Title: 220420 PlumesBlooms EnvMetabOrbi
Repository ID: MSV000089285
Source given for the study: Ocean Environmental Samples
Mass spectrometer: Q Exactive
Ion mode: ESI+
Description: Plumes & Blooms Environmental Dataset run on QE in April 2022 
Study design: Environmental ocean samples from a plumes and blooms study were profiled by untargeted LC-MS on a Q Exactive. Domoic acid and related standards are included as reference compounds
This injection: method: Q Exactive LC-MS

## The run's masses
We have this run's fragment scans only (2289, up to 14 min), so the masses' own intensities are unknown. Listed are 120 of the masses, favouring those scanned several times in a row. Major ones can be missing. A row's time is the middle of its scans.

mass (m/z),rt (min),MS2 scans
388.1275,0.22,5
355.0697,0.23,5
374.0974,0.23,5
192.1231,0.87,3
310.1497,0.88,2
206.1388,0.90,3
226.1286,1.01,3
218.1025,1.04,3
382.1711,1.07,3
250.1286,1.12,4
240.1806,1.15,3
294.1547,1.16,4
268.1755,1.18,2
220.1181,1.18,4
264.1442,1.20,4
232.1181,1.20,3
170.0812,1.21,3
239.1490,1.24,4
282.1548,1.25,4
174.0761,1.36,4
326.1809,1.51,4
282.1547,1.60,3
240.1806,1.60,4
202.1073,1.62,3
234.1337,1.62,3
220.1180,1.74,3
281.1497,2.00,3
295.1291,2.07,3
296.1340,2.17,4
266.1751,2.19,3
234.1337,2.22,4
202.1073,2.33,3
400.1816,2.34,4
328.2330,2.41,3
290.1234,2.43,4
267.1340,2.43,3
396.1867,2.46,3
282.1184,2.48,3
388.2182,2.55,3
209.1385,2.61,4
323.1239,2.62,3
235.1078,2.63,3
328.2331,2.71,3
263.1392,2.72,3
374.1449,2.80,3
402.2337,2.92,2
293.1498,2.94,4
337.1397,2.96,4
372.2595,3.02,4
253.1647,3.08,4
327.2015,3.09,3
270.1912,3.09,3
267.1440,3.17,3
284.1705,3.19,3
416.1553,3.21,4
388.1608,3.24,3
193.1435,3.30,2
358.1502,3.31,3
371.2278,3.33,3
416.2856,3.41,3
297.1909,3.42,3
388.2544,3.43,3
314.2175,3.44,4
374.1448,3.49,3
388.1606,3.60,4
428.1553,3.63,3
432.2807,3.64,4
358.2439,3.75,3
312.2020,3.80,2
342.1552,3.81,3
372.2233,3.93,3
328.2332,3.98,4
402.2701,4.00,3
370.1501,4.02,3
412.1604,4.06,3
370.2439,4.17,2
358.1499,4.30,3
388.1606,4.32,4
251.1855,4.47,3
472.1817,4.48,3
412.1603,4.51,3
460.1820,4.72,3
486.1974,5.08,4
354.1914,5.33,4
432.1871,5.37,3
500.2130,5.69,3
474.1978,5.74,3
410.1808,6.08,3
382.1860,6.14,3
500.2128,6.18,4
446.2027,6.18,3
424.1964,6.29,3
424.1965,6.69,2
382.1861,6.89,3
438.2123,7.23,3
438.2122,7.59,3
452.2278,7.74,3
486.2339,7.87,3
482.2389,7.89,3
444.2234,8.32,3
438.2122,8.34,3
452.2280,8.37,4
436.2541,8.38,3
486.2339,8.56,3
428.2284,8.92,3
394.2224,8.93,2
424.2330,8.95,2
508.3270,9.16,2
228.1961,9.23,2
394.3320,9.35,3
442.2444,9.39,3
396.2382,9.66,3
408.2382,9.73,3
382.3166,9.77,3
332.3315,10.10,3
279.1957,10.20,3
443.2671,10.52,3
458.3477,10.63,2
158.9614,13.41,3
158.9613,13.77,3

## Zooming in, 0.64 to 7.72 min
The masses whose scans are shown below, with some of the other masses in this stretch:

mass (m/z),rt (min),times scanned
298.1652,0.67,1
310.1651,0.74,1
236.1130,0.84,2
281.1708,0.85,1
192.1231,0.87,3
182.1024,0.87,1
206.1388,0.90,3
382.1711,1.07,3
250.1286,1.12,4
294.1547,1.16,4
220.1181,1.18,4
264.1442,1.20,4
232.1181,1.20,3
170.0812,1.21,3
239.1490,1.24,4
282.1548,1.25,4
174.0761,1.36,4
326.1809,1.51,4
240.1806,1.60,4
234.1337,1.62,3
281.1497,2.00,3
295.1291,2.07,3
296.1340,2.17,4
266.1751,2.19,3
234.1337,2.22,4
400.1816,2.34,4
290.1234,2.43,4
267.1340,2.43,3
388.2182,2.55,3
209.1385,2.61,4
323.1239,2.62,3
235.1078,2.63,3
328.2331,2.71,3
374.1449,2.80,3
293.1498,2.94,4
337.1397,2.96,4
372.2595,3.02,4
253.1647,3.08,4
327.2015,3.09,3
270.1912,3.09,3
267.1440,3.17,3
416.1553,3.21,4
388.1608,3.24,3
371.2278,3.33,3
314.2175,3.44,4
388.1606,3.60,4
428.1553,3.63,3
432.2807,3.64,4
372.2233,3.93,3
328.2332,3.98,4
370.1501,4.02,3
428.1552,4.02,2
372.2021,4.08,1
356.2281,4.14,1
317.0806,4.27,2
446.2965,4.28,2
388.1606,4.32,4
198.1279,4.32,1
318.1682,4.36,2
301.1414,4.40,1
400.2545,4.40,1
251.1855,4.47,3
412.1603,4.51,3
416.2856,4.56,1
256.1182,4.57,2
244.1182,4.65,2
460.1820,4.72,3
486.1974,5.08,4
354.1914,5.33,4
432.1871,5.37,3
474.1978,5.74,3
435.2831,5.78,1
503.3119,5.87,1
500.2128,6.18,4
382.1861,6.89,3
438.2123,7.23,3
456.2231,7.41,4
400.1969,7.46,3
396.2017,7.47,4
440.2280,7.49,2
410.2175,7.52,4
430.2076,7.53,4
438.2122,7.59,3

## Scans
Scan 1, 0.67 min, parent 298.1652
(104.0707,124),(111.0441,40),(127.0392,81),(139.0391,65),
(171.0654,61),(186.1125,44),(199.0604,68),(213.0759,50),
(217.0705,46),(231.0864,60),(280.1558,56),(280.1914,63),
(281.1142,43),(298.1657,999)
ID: Assigned product ions: 213.0759 C10H13O5+, 199.0604 C9H11O5+, 171.0654 C8H11O4+, 139.0391 C7H7O3+, 127.0392 C6H7O3+, 104.0707 C4H10NO2+. Ion formula C15H24NO5+; adduct and structure open.

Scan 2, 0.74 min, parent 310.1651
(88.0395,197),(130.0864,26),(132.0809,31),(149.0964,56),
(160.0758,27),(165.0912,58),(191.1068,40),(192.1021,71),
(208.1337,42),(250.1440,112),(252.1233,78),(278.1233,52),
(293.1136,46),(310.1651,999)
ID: Assigned product ions: 250.1440 C14H20NO3+, 88.0395 C3H6NO2+. Ion formula C16H24NO5+; adduct and structure open.

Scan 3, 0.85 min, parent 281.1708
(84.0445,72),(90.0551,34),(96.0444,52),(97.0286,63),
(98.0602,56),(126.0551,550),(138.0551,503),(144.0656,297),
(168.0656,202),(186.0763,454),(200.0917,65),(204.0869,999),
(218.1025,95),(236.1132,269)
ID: Assigned product ions: 204.0869 C8H14NO5+, 138.0551 C7H8NO2+, 126.0551 C6H8NO2+. Likely formula C11H21NO6 ([M+NH4]+, ion C11H25N2O6+).
Ranked candidates for C11H21NO6 [M+NH4]+: 41% CC(=O)NC1C(OC(C)C)OC(CO)C(O)C1O | 26% CCCOC1OC(CO)C(O)C(O)C1NC(C)=O | 33% other

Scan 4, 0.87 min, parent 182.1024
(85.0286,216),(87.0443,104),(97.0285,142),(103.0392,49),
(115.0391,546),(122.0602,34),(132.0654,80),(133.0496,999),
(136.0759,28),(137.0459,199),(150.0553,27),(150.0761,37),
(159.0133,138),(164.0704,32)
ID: Peaks explained: 133.0496 C5H9O4+, 115.0391 C5H7O3+, 103.0392 C4H7O3+, 97.0285 C5H5O2+, 87.0443 C4H7O2+, 85.0286 C4H5O2+. Likely formula C6H12O5 ([M+NH4]+, ion C6H16NO5+). Class: Organooxygen compounds.
Ranked candidates for C6H12O5 [M+NH4]+: 23% Methyl alpha-arabinofuranoside, COC1OC(CO)C(O)C1O | 21% COC1OCC(O)C(O)C1O | 3% 2-(hydroxymethyl)-2-methoxyoxolane-3,4-diol, COC1(CO)OCC(O)C1O | 3% 4-(hydroxymethyl)-2-methoxyoxolane-3,4-diol, COC1OCC(O)(CO)C1O (in silico) | 50% other

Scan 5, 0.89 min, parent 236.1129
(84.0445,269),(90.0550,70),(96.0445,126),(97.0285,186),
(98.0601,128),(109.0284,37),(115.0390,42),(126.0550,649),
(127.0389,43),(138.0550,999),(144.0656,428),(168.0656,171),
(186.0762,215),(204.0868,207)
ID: Fragments: 144.0656 C6H10NO3+, 138.0550 C7H8NO2+, 126.0550 C6H8NO2+, 84.0445 C4H6NO+. Ion formula C9H18NO6+; adduct and structure open.

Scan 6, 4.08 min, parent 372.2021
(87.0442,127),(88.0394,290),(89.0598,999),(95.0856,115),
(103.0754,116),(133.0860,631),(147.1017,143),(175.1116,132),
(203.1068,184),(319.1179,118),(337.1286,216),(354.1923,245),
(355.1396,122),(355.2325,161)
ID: Fragment formulas: 354.1923 C18H28NO6+, 133.0860 C6H13O3+, 89.0598 C4H9O2+, 88.0394 C3H6NO2+. Best ion formula, uncertain: C18H30NO7+.

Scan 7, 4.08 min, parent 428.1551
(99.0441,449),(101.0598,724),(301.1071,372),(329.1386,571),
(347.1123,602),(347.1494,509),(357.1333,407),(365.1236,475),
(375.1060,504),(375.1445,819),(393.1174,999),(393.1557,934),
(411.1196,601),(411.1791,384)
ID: Assigned ions: 393.1174 C19H21O9+, 365.1236 C18H21O8+, 347.1123 C18H19O7+, 101.0598 C5H9O2+. Likely formula C19H22O10 ([M+NH4]+, ion C19H26NO10+).

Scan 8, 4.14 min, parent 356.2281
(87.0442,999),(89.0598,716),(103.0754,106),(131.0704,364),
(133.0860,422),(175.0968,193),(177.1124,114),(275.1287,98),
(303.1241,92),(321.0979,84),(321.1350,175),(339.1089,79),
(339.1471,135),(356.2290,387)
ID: Peaks explained: 133.0860 C6H13O3+, 89.0598 C4H9O2+, 87.0442 C4H7O2+. Likely formula C15H30O8 ([M+NH4]+, ion C15H34NO8+).

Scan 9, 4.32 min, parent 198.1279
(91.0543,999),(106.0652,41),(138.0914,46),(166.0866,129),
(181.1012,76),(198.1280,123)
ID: Assigned ions: 181.1012 C14H13+, 106.0652 C7H8N+, 91.0543 C7H7+. Ion formula C14H16N+; adduct and structure open. Class: Benzene and substituted derivatives.

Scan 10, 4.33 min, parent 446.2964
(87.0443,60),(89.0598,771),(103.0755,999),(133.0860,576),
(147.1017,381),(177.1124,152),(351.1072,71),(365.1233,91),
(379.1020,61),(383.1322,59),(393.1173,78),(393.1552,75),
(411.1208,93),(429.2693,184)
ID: Assigned product ions: 133.0860 C6H13O3+, 103.0755 C5H11O2+, 89.0598 C4H9O2+. Likely formula C19H40O10 ([M+NH4]+, ion C19H44NO10+).
Ranked candidates for C19H40O10 [M+NH4]+: 25% nonaethylene glycol monomethyl ether, COCCOCCOCCOCCOCCOCCOCCOCCOCCO | 75% other

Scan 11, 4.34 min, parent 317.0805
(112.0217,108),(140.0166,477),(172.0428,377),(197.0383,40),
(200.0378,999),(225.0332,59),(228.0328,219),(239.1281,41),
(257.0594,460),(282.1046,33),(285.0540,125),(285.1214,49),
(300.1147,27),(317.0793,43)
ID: Likely formula C12H16N2O6S ([M+H]+, ion C12H17N2O6S+). Class: Carboxylic acids and derivatives.
Ranked candidates for C12H16N2O6S [M+H]+: 11% COC(=O)CNC(=O)C1CSC2(C(=O)OC)CCC(=O)N12 (in silico) | 89% other

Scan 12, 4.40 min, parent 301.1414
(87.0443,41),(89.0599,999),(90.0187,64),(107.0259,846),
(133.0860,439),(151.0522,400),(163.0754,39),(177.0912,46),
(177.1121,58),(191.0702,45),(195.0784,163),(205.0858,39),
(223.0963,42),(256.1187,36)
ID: Likely formula C12H25ClO6 ([M+H]+, ion C12H26ClO6+).
Ranked candidates for C12H25ClO6 [M+H]+: 48% OCCOCCOCCOCCOCCOCCCl | 52% other

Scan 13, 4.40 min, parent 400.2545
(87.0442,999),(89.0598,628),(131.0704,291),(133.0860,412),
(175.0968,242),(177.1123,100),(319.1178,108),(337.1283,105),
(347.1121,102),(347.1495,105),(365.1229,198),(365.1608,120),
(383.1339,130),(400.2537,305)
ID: Fragments: 177.1123 C8H17O4+, 175.0968 C8H15O4+, 133.0860 C6H13O3+, 131.0704 C6H11O3+, 89.0598 C4H9O2+, 87.0442 C4H7O2+. Likely formula C17H34O9 ([M+NH4]+, ion C17H38NO9+).

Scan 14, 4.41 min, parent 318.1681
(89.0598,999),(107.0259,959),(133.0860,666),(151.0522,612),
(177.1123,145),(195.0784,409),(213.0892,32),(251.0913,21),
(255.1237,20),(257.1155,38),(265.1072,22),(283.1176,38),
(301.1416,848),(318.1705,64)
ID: Comes out with scan 12, and the two masses fit one molecule, C12H25ClO6, as [M+H]+ there and [M+NH4]+ here. Mass differences fit NH3 to 301.1416. Fragment formulas: 107.0259 C4H8ClO+, 89.0598 C4H9O2+. [M+NH4]+ of C12H25ClO6; best candidate, uncertain: OCCOCCOCCOCCOCCOCCCl.
Ranked candidates for C12H25ClO6 [M+NH4]+: 56% OCCOCCOCCOCCOCCOCCCl | 44% other

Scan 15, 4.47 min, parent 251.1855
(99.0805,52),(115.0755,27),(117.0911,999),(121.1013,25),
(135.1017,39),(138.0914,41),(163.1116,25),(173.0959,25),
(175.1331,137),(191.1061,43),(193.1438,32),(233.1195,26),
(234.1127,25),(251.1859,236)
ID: Assigned product ions: 175.1331 C9H19O3+, 117.0911 C6H13O2+, 99.0805 C6H11O+. Likely formula C12H26O5 ([M+H]+, ion C12H27O5+).

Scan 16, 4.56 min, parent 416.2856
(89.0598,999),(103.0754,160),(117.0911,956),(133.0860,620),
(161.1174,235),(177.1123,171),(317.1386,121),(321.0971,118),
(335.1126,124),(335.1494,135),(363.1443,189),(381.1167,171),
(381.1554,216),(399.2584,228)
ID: Fragments: 117.0911 C6H13O2+, 89.0598 C4H9O2+. Likely formula C18H38O9 ([M+NH4]+, ion C18H42NO9+).

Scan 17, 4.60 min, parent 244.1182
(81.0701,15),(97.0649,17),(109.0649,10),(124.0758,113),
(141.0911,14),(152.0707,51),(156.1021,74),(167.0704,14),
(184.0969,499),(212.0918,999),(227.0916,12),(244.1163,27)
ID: Likely formula C11H17NO5 ([M+H]+, ion C11H18NO5+).

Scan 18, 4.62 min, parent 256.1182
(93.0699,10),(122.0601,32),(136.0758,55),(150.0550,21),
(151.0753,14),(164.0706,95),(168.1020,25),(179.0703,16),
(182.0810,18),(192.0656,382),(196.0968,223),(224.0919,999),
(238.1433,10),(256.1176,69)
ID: Assigned product ions: 224.0919 C11H14NO4+, 196.0968 C10H14NO3+, 192.0656 C10H10NO3+, 164.0706 C9H10NO2+, 136.0758 C8H10NO+. Ion formula C12H18NO5+; adduct and structure open.

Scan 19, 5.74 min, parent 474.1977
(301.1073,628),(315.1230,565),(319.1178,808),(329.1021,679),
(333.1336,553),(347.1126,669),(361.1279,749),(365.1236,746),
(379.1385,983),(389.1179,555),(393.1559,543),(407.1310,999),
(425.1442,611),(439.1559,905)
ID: Fragments: 379.1385 C19H23O8+, 361.1279 C19H21O7+. Ion formula C21H32NO11+; adduct and structure open.

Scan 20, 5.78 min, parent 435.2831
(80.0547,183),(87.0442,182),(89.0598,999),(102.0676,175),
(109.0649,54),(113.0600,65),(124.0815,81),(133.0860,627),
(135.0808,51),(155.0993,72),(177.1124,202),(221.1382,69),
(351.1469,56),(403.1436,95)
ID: Fragments with one fitting formula: 133.0860 C6H13O3+, 113.0600 C6H9O2+, 109.0649 C7H9O+, 89.0598 C4H9O2+, 87.0442 C4H7O2+. Possible markers: 133.0860 (polyethylene glycol unit), 89.0598 (polyethylene glycol unit).

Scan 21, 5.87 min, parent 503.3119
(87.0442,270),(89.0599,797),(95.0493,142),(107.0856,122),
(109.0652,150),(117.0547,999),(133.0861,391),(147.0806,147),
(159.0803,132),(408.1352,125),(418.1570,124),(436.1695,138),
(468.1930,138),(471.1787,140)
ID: Fragments with one fitting formula: 133.0861 C6H13O3+, 117.0547 C5H9O3+, 109.0652 C7H9O+, 89.0599 C4H9O2+, 87.0442 C4H7O2+. Possible markers: 133.0861 (polyethylene glycol unit), 89.0599 (polyethylene glycol unit). Candidate ion formulas, none certain: C28H43N2O6+, score 0.42.

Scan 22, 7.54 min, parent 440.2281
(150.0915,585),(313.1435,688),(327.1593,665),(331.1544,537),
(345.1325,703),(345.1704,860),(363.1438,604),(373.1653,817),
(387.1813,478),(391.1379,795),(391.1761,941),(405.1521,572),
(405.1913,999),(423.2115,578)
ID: Fragment formulas: 405.1913 C22H29O7+, 391.1761 C21H27O7+, 373.1653 C21H25O6+, 345.1704 C20H25O5+, 345.1325 C19H21O6+, 313.1435 C19H21O4+. Ion formula C22H34NO8+; adduct and structure open.

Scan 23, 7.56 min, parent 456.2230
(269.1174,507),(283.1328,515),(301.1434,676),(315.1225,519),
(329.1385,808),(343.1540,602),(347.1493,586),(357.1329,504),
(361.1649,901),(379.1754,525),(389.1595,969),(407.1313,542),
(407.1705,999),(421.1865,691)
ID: Peaks explained: 421.1865 C22H29O8+, 407.1705 C21H27O8+, 389.1595 C21H25O7+, 361.1649 C20H25O6+, 343.1540 C20H23O5+, 329.1385 C19H21O5+. Likely formula C22H30O9 ([M+NH4]+, ion C22H34NO9+).

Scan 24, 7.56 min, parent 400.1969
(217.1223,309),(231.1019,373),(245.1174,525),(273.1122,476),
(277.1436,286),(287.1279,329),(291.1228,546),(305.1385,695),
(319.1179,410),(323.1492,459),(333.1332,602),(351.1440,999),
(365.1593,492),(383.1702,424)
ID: Fragments: 365.1593 C19H25O7+, 351.1440 C18H23O7+, 333.1332 C18H21O6+, 305.1385 C17H21O5+, 291.1228 C16H19O5+, 273.1122 C16H17O4+. Likely formula C19H26O8 ([M+NH4]+, ion C19H30NO8+).

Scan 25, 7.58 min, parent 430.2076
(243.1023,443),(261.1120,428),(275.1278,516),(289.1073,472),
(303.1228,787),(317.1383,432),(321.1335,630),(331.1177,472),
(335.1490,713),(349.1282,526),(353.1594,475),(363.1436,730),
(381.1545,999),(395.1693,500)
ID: Fragments: 381.1545 C19H25O8+, 303.1228 C17H19O5+. Likely formula C20H28O9 ([M+NH4]+, ion C20H32NO9+).

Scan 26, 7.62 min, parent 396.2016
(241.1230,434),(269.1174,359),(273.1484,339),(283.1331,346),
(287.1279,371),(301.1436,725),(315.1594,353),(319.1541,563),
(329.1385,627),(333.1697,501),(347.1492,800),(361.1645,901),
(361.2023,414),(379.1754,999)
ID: Likely formula C20H26O7 ([M+NH4]+, ion C20H30NO7+).

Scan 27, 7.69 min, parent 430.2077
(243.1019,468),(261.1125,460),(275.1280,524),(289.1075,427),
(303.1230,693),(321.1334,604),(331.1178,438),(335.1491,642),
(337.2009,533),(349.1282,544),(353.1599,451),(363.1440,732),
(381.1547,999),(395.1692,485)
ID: Peaks explained: 381.1547 C19H25O8+, 363.1440 C19H23O7+, 349.1282 C18H21O7+, 335.1491 C18H23O6+, 321.1334 C17H21O6+, 303.1230 C17H19O5+. Ion formula C20H32NO9+; adduct and structure open.

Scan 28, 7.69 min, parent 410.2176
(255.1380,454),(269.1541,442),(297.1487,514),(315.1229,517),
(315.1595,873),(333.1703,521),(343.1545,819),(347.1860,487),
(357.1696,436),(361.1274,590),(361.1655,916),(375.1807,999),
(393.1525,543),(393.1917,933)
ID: Fragment formulas: 393.1917 C21H29O7+, 375.1807 C21H27O6+, 361.1655 C20H25O6+, 315.1595 C19H23O4+. Likely formula C21H28O7 ([M+NH4]+, ion C21H32NO7+).

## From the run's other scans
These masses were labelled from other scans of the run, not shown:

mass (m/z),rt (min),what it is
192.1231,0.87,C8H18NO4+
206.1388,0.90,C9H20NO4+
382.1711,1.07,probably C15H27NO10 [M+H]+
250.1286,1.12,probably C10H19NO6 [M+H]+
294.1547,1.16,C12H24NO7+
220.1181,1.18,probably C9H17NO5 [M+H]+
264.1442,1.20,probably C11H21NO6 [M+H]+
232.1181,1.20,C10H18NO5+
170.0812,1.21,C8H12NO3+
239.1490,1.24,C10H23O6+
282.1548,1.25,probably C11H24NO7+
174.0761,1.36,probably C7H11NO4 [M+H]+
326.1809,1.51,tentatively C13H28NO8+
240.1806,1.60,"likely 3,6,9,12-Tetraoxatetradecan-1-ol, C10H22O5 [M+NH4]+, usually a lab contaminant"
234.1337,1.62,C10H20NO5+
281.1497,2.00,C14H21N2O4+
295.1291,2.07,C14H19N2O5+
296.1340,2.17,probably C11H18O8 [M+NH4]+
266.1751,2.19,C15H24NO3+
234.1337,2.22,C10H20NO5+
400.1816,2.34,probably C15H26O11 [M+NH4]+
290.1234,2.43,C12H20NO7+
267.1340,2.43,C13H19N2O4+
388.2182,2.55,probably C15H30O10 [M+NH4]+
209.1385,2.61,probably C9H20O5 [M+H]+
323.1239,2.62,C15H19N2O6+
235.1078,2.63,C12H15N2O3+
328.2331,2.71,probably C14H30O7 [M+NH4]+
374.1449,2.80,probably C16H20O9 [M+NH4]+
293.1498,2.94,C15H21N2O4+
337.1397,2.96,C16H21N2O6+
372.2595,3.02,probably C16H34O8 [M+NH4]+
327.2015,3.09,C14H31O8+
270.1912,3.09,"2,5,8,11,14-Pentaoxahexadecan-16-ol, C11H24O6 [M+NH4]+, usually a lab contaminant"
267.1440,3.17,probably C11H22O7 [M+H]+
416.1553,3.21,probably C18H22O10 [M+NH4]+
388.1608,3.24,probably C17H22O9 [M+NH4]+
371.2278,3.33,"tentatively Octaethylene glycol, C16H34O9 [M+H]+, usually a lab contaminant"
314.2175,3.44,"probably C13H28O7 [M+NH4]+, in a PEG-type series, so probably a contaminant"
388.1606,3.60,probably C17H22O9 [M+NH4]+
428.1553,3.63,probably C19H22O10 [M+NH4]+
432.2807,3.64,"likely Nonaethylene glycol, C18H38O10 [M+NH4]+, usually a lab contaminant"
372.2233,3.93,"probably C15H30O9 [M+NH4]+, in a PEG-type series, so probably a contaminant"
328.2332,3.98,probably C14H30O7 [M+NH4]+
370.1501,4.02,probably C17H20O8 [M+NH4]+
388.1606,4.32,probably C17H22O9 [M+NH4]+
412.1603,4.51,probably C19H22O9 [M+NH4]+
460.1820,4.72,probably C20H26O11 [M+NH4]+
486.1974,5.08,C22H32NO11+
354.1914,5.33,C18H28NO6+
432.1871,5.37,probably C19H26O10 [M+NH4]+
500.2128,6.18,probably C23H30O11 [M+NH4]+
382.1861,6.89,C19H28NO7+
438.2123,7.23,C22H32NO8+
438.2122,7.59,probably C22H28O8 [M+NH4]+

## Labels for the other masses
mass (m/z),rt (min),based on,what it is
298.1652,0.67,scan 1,C15H24NO5+
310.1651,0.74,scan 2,C16H24NO5+
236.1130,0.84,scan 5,C9H18NO6+
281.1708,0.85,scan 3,probably C11H21NO6 [M+NH4]+
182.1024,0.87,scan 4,probably C6H12O5 [M+NH4]+
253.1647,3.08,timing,"probably [M+H]+ of the molecule that gives 270.1912 (2,5,8,11,14-Pentaoxahexadecan-16-ol), usually a lab contaminant"
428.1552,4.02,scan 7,probably C19H22O10 [M+NH4]+
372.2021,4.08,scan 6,tentatively C18H30NO7+
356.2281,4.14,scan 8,"probably C15H30O8 [M+NH4]+, in a PEG-type series, so probably a contaminant"
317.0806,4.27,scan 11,probably C12H16N2O6S [M+H]+
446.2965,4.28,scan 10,"probably C19H40O10 [M+NH4]+, in a PEG-type series, so probably a contaminant"
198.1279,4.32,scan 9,C14H16N+
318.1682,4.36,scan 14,"tentatively OCCOCCOCCOCCOCCOCCCl, C12H25ClO6 [M+NH4]+, usually a lab contaminant"
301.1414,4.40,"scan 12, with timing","probably [M+H]+ of the molecule that gives 318.1682 (tentatively OCCOCCOCCOCCOCCOCCCl), usually a lab contaminant"
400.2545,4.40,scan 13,"probably C17H34O9 [M+NH4]+, in a PEG-type series, so probably a contaminant"
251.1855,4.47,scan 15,probably C12H26O5 [M+H]+
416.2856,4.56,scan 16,probably C18H38O9 [M+NH4]+
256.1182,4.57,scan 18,C12H18NO5+
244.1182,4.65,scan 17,probably C11H17NO5 [M+H]+
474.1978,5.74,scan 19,C21H32NO11+
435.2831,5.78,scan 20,unknown
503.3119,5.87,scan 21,unknown
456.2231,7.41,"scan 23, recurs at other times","probably C22H30O9 [M+NH4]+ (perhaps background, or a peak's tail)"
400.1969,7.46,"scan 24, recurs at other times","probably C19H26O8 [M+NH4]+ (perhaps background, or a peak's tail)"
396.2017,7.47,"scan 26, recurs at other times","probably C20H26O7 [M+NH4]+ (perhaps background, or a peak's tail)"
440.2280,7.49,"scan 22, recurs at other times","C22H34NO8+ (perhaps background, or a peak's tail)"
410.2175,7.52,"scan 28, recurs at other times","probably C21H28O7 [M+NH4]+ (perhaps background, or a peak's tail)"
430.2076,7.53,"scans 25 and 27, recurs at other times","probably C20H28O9 [M+NH4]+ (perhaps background, or a peak's tail)"

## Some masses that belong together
- At 3.09 min, 2 masses probably come from one molecule, 2,5,8,11,14-Pentaoxahexadecan-16-ol (C11H24O6), usually a lab contaminant: 270.1912 [M+NH4]+ and 253.1647 [M+H]+.
- At 4.36 min, 2 masses probably come from one molecule, tentatively OCCOCCOCCOCCOCCOCCCl (C12H25ClO6), usually a lab contaminant: 318.1682 [M+NH4]+ and 301.1414 [M+H]+.